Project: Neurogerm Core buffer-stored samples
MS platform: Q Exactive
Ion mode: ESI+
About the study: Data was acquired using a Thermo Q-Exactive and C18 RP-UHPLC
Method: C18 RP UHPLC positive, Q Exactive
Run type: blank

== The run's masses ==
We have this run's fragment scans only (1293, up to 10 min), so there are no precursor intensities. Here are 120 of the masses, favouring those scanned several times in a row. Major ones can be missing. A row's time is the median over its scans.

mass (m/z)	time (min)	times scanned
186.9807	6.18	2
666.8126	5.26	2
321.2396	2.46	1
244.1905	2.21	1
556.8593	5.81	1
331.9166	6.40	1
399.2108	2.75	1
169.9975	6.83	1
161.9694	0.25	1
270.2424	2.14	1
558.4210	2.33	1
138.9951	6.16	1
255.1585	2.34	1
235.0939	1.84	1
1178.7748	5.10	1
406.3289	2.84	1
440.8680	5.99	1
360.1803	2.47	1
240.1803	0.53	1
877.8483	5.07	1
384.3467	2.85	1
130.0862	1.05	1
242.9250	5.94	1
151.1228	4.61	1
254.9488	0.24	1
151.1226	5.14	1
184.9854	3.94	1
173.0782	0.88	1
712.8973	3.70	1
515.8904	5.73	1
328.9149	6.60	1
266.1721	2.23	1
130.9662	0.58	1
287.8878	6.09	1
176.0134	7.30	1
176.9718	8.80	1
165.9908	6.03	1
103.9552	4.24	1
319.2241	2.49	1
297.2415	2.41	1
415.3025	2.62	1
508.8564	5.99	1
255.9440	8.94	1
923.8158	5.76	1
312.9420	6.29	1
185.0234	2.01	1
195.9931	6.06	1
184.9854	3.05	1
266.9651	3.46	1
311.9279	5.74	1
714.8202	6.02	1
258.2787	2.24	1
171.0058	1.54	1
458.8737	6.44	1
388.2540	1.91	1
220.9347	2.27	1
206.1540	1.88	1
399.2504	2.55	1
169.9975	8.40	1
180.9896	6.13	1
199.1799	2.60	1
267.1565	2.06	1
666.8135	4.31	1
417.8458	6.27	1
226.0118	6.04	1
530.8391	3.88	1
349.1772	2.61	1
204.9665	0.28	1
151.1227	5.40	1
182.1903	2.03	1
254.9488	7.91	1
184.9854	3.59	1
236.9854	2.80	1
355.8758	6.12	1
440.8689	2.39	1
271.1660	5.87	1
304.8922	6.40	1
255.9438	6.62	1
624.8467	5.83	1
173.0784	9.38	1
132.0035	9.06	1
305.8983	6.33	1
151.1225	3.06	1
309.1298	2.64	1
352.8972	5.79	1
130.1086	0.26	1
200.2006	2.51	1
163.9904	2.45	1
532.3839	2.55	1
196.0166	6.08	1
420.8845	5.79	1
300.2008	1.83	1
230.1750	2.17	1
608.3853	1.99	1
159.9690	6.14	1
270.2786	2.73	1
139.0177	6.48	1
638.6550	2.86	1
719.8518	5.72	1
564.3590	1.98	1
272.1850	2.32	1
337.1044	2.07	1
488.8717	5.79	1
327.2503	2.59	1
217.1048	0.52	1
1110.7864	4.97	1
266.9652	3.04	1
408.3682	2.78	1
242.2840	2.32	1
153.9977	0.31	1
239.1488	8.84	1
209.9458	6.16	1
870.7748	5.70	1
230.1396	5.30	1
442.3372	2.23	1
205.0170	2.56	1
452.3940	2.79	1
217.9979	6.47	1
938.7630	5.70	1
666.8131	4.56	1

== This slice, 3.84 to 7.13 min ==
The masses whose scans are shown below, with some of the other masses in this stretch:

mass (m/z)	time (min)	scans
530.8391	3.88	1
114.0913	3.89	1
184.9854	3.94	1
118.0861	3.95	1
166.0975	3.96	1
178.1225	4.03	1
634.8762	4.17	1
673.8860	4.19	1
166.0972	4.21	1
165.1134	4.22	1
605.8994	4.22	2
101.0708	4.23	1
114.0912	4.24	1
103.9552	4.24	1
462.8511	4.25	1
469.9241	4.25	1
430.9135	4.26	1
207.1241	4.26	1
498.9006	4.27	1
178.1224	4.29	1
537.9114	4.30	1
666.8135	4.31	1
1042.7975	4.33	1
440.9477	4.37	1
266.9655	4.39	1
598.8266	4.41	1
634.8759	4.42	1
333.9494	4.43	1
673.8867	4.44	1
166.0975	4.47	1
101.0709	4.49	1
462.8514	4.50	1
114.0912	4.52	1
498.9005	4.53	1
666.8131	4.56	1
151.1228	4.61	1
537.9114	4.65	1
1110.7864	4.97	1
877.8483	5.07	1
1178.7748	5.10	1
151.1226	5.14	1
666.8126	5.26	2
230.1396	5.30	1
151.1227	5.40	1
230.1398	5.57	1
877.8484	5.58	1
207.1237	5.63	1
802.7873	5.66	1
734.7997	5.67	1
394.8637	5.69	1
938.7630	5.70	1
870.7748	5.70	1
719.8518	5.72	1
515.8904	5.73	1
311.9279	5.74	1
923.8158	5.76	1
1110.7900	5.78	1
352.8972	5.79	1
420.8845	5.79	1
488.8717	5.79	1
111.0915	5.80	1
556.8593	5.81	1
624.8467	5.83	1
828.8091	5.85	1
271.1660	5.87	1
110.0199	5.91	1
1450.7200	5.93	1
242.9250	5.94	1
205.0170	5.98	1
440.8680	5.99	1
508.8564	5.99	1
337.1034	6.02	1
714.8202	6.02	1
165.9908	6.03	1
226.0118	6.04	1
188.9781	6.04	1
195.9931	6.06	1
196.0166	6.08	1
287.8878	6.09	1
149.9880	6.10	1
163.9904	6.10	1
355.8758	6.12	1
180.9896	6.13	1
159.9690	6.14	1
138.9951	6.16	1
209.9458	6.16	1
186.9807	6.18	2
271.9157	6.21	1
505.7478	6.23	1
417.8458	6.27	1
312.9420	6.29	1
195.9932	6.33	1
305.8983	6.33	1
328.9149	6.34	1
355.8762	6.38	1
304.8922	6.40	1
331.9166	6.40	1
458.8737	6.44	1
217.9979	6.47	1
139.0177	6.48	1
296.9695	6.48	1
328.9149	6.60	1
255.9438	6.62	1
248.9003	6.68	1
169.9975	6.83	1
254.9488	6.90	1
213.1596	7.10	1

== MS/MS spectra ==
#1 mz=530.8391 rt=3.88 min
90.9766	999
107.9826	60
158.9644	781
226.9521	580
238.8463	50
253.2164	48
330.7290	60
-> Likely salt cluster ion: C5H9O12Cl2Na7K+.

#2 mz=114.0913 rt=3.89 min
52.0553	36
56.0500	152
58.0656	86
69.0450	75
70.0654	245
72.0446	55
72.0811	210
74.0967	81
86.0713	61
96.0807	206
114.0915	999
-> Composition C6H12NO+; not identified further.
Annotated peaks: 56.0500 C3H6N+ (loss of C3H6O) | 58.0656 C3H8N+ (loss of C3H4O) | 70.0654 C4H8N+ (loss of C2H4O) | 72.0446 C3H6NO+ (loss of C3H6) | 72.0811 C4H10N+ (loss of C2H2O) | 96.0807 C6H10N+ (loss of H2O) | 114.0915 precursor

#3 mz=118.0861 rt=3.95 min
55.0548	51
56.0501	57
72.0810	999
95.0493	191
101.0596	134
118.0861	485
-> Composition C5H12NO2+; not identified further.
Annotated peaks: 55.0548 C4H7+ (loss of CH5NO2) | 56.0501 C3H6N+ (loss of C2H6O2) | 72.0810 C4H10N+ (loss of CH2O2) | 101.0596 C5H9O2+ (loss of NH3) | 118.0861 precursor

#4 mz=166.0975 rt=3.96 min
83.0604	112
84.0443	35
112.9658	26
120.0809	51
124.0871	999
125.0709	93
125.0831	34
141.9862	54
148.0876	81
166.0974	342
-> Composition C8H12N3O+; not identified further.
Annotated peaks: 83.0604 C4H7N2+ (loss of C4H5NO) | 124.0871 C6H10N3+ (loss of C2H2O) | 125.0709 C6H9N2O+ (loss of C2H3N) | 148.0876 C8H10N3+ (loss of H2O) | 166.0974 precursor

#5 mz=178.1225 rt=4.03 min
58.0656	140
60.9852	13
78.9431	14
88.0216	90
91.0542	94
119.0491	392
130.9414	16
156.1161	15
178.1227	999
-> Composition C11H16NO+; not identified further.
Annotated peaks: 58.0656 C3H8N+ (loss of C8H8O) | 91.0542 C7H7+ (loss of C4H9NO) | 119.0491 C8H7O+ (loss of C3H9N) | 178.1227 precursor
Chance of each structure for C11H16NO [M]+: (3-formylphenyl)methyl-trimethylazanium, C[N+](C)(C)Cc1cccc(C=O)c1: 0.34 | (2-formylphenyl)methyl-trimethylazanium, C[N+](C)(C)Cc1ccccc1C=O: 0.27 | trimethyl(phenacyl)azanium, C[N+](C)(C)CC(=O)c1ccccc1: 0.16 | (4-formylphenyl)methyl-trimethylazanium, C[N+](C)(C)Cc1ccc(C=O)cc1: 0.04 | none of these: 0.19

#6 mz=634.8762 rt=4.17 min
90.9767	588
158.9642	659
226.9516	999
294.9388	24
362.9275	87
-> Reads as salt cluster ion.

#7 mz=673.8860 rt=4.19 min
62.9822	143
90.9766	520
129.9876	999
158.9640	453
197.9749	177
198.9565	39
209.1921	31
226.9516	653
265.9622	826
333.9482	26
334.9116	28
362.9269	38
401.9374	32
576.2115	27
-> Reads as inorganic or metal-containing ion.

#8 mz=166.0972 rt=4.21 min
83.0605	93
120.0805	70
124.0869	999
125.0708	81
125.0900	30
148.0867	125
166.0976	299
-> Ion C8H12N3O+, likely [M+H]+ of C8H11N3O; structure open.
Annotated peaks: 83.0605 C4H7N2+ (loss of C4H5NO) | 124.0869 C6H10N3+ (loss of C2H2O) | 125.0708 C6H9N2O+ (loss of C2H3N) | 148.0867 C8H10N3+ (loss of H2O) | 166.0976 precursor
Chance of each structure for C8H11N3O [M+H]+: N-(4,6-dimethylpyrimidin-2-yl)acetamide, CC(=O)Nc1nc(C)cc(C)n1: 0.05 | N-(2,5-dimethylpyrimidin-4-yl)acetamide, CC(=O)Nc1nc(C)ncc1C (in silico): 0.05 | none of these: 0.90

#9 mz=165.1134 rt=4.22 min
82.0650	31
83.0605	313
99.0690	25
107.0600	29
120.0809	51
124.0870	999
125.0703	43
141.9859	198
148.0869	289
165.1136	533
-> Composition C8H13N4+; not identified further.
Annotated peaks: 83.0605 C4H7N2+ (loss of C4H6N2) | 124.0870 C6H10N3+ (loss of C2H3N) | 148.0869 C8H10N3+ (loss of NH3) | 165.1136 precursor

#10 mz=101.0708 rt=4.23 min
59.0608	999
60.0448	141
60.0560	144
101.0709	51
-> Ion C4H9N2O+, likely [M+H]+ of C4H8N2O; structure open. A better scan would help confirm this.
Annotated peaks: 59.0608 C2H7N2+ (loss of C2H2O) | 60.0448 C2H6NO+ (loss of C2H3N) | 101.0709 precursor
Chance of each structure for C4H8N2O [M+H]+: N-(1-aminoethylidene)acetamide, CC(=O)N=C(C)N: 0.18 | N-(methyliminomethyl)acetamide, CN=CNC(C)=O: 0.04 | none of these: 0.78

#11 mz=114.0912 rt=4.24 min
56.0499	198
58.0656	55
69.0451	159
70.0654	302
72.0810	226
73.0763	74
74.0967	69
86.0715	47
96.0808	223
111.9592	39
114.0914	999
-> Composition C6H12NO+; not identified further.
Annotated peaks: 56.0499 C3H6N+ (loss of C3H6O) | 58.0656 C3H8N+ (loss of C3H4O) | 70.0654 C4H8N+ (loss of C2H4O) | 72.0810 C4H10N+ (loss of C2H2O) | 96.0808 C6H10N+ (loss of H2O) | 114.0914 precursor

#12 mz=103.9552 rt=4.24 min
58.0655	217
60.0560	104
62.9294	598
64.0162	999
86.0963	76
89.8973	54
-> Unassigned.

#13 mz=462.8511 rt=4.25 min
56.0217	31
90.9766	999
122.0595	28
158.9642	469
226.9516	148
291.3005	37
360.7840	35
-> Likely salt cluster ion: C4H8O10Cl2Na6K+.

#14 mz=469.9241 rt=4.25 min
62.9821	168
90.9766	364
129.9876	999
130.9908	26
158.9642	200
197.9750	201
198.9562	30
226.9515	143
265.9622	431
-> Reads as inorganic or metal-containing ion.

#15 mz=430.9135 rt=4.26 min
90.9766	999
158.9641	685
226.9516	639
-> Reads as salt cluster ion.

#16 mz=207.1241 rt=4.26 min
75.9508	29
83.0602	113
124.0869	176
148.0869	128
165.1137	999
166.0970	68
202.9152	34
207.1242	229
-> Ion C10H15N4O+, likely [M+H]+ of C10H14N4O; structure open.
Annotated peaks: 83.0602 C4H7N2+ (loss of C6H8N2O) | 124.0869 C6H10N3+ (loss of C4H5NO) | 148.0869 C8H10N3+ (loss of C2H5NO) | 165.1137 C8H13N4+ (loss of C2H2O) | 166.0970 C8H12N3O+ (loss of C2H3N) | 207.1242 precursor

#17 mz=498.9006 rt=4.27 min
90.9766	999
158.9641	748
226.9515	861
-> Reads as salt cluster ion.

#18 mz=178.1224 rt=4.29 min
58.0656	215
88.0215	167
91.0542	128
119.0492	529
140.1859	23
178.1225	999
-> Composition C11H16NO+; not identified further.
Annotated peaks: 58.0656 C3H8N+ (loss of C8H8O) | 91.0542 C7H7+ (loss of C4H9NO) | 119.0492 C8H7O+ (loss of C3H9N) | 178.1225 precursor
Chance of each structure for C11H16NO [M]+: (3-formylphenyl)methyl-trimethylazanium, C[N+](C)(C)Cc1cccc(C=O)c1: 0.34 | (2-formylphenyl)methyl-trimethylazanium, C[N+](C)(C)Cc1ccccc1C=O: 0.27 | trimethyl(phenacyl)azanium, C[N+](C)(C)CC(=O)c1ccccc1: 0.16 | (4-formylphenyl)methyl-trimethylazanium, C[N+](C)(C)Cc1ccc(C=O)cc1: 0.04 | none of these: 0.19

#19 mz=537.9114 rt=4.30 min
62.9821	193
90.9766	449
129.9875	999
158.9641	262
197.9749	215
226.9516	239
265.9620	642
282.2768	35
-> Reads as inorganic or metal-containing ion.

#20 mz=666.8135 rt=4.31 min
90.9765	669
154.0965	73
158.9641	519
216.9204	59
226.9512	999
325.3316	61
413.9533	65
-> Reads as inorganic or metal-containing ion.

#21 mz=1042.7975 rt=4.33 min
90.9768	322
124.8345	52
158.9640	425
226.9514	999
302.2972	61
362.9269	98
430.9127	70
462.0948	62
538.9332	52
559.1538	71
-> Reads as salt cluster ion.

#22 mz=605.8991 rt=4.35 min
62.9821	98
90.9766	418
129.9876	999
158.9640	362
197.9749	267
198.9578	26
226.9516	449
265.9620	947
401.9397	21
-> Reads as inorganic or metal-containing ion.

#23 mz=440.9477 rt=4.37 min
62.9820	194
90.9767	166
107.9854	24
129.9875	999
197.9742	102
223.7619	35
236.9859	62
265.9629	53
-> Reads as inorganic or metal-containing ion.

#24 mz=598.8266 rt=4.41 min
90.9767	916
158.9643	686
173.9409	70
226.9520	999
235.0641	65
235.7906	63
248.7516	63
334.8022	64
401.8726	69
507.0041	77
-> Reads as inorganic or metal-containing ion.

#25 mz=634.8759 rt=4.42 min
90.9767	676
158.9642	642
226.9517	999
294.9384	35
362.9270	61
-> Reads as salt cluster ion.

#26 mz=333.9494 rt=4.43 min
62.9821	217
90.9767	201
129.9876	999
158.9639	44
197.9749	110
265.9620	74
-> Reads as inorganic or metal-containing ion.

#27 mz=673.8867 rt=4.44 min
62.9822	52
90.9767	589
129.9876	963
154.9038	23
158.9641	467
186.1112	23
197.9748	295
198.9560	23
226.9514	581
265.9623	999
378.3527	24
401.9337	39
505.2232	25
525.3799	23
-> Reads as inorganic or metal-containing ion.

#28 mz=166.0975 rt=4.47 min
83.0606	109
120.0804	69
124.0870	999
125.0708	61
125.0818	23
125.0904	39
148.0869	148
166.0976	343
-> Ion C8H12N3O+, likely [M+H]+ of C8H11N3O; structure open.
Annotated peaks: 83.0606 C4H7N2+ (loss of C4H5NO) | 124.0870 C6H10N3+ (loss of C2H2O) | 125.0708 C6H9N2O+ (loss of C2H3N) | 148.0869 C8H10N3+ (loss of H2O) | 166.0976 precursor
Chance of each structure for C8H11N3O [M+H]+: N-(2,5-dimethylpyrimidin-4-yl)acetamide, CC(=O)Nc1nc(C)ncc1C (in silico): 0.05 | N-(4,6-dimethylpyrimidin-2-yl)acetamide, CC(=O)Nc1nc(C)cc(C)n1: 0.04 | CC(=O)Nc1cnc(C)nc1C (in silico): 0.03 | none of these: 0.88

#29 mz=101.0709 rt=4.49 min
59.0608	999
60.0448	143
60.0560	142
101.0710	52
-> Ion C4H9N2O+, likely [M+H]+ of C4H8N2O; structure open.
Annotated peaks: 59.0608 C2H7N2+ (loss of C2H2O) | 60.0448 C2H6NO+ (loss of C2H3N) | 101.0710 precursor

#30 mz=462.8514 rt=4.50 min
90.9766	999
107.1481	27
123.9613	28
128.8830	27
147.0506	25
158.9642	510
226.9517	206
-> Likely salt cluster ion: C4H8O10Cl2Na6K+.

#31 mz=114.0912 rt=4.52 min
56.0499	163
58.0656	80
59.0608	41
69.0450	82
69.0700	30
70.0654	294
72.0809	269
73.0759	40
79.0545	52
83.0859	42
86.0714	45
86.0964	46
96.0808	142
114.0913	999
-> Composition C6H12NO+; not identified further.
Annotated peaks: 56.0499 C3H6N+ (loss of C3H6O) | 58.0656 C3H8N+ (loss of C3H4O) | 69.0700 C5H9+ (loss of CH3NO) | 70.0654 C4H8N+ (loss of C2H4O) | 72.0809 C4H10N+ (loss of C2H2O) | 79.0545 C6H7+ (loss of H2O + NH3) | 86.0964 C5H12N+ (loss of CO) | 96.0808 C6H10N+ (loss of H2O) | 114.0913 precursor

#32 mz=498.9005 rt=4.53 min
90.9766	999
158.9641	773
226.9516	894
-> Reads as salt cluster ion.

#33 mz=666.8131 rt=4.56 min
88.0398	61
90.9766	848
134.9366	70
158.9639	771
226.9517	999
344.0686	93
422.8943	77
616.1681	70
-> Reads as inorganic or metal-containing ion.

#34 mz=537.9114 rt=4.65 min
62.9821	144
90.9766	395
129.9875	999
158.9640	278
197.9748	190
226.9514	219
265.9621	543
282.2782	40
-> Reads as inorganic or metal-containing ion.

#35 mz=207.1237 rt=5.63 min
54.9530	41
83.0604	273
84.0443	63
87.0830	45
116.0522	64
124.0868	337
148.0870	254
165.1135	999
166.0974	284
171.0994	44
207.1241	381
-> Ion C10H15N4O+, likely [M+H]+ of C10H14N4O; structure open.
Annotated peaks: 83.0604 C4H7N2+ (loss of C6H8N2O) | 84.0443 C4H6NO+ (loss of C6H9N3) | 124.0868 C6H10N3+ (loss of C4H5NO) | 148.0870 C8H10N3+ (loss of C2H5NO) | 165.1135 C8H13N4+ (loss of C2H2O) | 166.0974 C8H12N3O+ (loss of C2H3N) | 207.1241 precursor

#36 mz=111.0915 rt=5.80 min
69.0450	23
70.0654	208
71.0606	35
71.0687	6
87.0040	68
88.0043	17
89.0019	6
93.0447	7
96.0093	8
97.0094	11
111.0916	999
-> Composition C6H11N2+; not identified further.
Annotated peaks: 69.0450 C3H5N2+ (loss of C3H6) | 70.0654 C4H8N+ (loss of C2H3N) | 71.0606 C3H7N2+ (loss of C3H4) | 111.0916 precursor

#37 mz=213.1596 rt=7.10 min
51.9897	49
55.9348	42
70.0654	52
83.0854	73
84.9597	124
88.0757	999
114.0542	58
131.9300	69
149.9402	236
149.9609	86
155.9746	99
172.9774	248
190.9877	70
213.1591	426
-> Ion C11H21N2O2+, likely [M+H]+ of C11H20N2O2; structure open.
Annotated peaks: 70.0654 C4H8N+ (loss of C7H13NO2) | 83.0854 C6H11+ (loss of C5H10N2O2) | 88.0757 C4H10NO+ (loss of C7H11NO) | 114.0542 C5H8NO2+ (loss of C6H13N) | 213.1591 precursor

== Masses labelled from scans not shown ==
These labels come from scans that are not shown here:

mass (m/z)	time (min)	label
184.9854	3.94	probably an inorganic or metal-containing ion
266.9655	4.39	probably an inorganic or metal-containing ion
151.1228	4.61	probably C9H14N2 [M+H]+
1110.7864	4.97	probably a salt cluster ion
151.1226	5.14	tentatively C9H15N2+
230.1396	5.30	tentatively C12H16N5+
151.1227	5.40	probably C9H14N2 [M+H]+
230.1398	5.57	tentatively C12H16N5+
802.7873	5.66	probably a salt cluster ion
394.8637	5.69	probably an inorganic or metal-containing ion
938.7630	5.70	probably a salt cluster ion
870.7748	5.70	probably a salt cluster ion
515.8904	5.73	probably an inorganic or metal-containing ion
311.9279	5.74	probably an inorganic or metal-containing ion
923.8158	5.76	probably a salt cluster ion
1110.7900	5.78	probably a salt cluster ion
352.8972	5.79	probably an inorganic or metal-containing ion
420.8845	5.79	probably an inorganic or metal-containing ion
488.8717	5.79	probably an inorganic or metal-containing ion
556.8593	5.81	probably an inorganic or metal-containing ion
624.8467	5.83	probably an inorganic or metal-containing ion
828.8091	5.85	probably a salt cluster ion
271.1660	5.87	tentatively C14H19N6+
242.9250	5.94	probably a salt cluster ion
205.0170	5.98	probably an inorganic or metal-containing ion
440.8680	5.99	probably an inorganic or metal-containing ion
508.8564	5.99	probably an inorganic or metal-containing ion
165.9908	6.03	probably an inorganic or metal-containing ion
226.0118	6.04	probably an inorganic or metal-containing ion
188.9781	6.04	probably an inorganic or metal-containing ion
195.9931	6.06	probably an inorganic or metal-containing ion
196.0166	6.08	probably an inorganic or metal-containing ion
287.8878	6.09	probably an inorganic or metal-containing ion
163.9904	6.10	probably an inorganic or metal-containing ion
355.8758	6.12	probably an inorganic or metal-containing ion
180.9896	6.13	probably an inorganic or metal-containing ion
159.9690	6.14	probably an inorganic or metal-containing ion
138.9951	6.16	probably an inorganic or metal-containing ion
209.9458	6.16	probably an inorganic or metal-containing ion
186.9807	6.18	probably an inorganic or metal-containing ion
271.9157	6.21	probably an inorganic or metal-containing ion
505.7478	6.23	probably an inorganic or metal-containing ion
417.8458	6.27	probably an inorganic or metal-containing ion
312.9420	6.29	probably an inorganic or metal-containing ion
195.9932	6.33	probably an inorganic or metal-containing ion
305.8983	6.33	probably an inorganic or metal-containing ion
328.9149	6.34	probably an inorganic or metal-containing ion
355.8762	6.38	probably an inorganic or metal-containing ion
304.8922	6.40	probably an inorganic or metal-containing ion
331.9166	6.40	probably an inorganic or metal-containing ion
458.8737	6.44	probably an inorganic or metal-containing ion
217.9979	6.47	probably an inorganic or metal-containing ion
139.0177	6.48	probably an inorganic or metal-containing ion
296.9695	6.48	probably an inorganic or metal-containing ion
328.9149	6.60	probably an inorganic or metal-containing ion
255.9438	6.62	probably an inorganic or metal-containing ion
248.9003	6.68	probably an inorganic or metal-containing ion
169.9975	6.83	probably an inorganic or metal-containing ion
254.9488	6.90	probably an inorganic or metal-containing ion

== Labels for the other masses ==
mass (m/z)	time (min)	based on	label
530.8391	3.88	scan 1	probably a salt cluster ion
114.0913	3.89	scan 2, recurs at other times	C6H12NO+ (perhaps background, or a peak's tail)
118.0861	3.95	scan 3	C5H12NO2+
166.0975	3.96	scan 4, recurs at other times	C8H12N3O+ (perhaps background, or a peak's tail)
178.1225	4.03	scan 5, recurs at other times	C11H16NO+ (perhaps background, or a peak's tail)
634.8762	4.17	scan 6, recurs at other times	probably a salt cluster ion (perhaps background, or a peak's tail)
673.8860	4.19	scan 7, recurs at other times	probably an inorganic or metal-containing ion (perhaps background, or a peak's tail)
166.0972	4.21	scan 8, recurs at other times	probably C8H11N3O [M+H]+ (perhaps background, or a peak's tail)
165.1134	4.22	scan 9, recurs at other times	C8H13N4+ (perhaps background, or a peak's tail)
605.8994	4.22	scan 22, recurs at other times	probably an inorganic or metal-containing ion (perhaps background, or a peak's tail)
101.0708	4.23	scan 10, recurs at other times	probably C4H8N2O [M+H]+ (perhaps background, or a peak's tail)
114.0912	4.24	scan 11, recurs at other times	C6H12NO+ (perhaps background, or a peak's tail)
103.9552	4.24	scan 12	no label
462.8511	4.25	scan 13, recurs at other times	probably a salt cluster ion (perhaps background, or a peak's tail)
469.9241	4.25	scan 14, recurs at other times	probably an inorganic or metal-containing ion (perhaps background, or a peak's tail)
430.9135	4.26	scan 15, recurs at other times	probably a salt cluster ion (perhaps background, or a peak's tail)
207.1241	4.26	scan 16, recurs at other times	probably C10H14N4O [M+H]+ (perhaps background, or a peak's tail)
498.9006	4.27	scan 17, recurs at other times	probably a salt cluster ion (perhaps background, or a peak's tail)
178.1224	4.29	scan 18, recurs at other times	C11H16NO+ (perhaps background, or a peak's tail)
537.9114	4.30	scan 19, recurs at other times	probably an inorganic or metal-containing ion (perhaps background, or a peak's tail)
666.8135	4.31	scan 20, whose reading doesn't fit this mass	no label
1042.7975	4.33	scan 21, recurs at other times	probably a salt cluster ion (perhaps background, or a peak's tail)
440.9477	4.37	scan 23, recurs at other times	probably an inorganic or metal-containing ion (perhaps background, or a peak's tail)
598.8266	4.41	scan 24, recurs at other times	probably an inorganic or metal-containing ion (perhaps background, or a peak's tail)
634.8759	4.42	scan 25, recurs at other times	probably a salt cluster ion (perhaps background, or a peak's tail)
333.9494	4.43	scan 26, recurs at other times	probably an inorganic or metal-containing ion (perhaps background, or a peak's tail)
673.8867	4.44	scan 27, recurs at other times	probably an inorganic or metal-containing ion (perhaps background, or a peak's tail)
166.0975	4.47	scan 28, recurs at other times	probably C8H11N3O [M+H]+ (perhaps background, or a peak's tail)
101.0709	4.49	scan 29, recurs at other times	probably C4H8N2O [M+H]+ (perhaps background, or a peak's tail)
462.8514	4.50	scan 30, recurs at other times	probably a salt cluster ion (perhaps background, or a peak's tail)
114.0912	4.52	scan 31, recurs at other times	C6H12NO+ (perhaps background, or a peak's tail)
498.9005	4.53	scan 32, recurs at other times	probably a salt cluster ion (perhaps background, or a peak's tail)
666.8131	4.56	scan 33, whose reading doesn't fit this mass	no label
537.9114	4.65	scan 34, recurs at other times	probably an inorganic or metal-containing ion (perhaps background, or a peak's tail)
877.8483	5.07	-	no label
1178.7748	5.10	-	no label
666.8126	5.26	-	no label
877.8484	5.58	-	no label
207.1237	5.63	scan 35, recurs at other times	probably C10H14N4O [M+H]+ (perhaps background, or a peak's tail)
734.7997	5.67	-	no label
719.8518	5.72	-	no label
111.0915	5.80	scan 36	C6H11N2+
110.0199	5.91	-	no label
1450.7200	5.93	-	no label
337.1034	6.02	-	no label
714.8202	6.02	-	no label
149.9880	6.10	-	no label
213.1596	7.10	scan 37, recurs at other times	probably C11H20N2O2 [M+H]+ (perhaps background, or a peak's tail)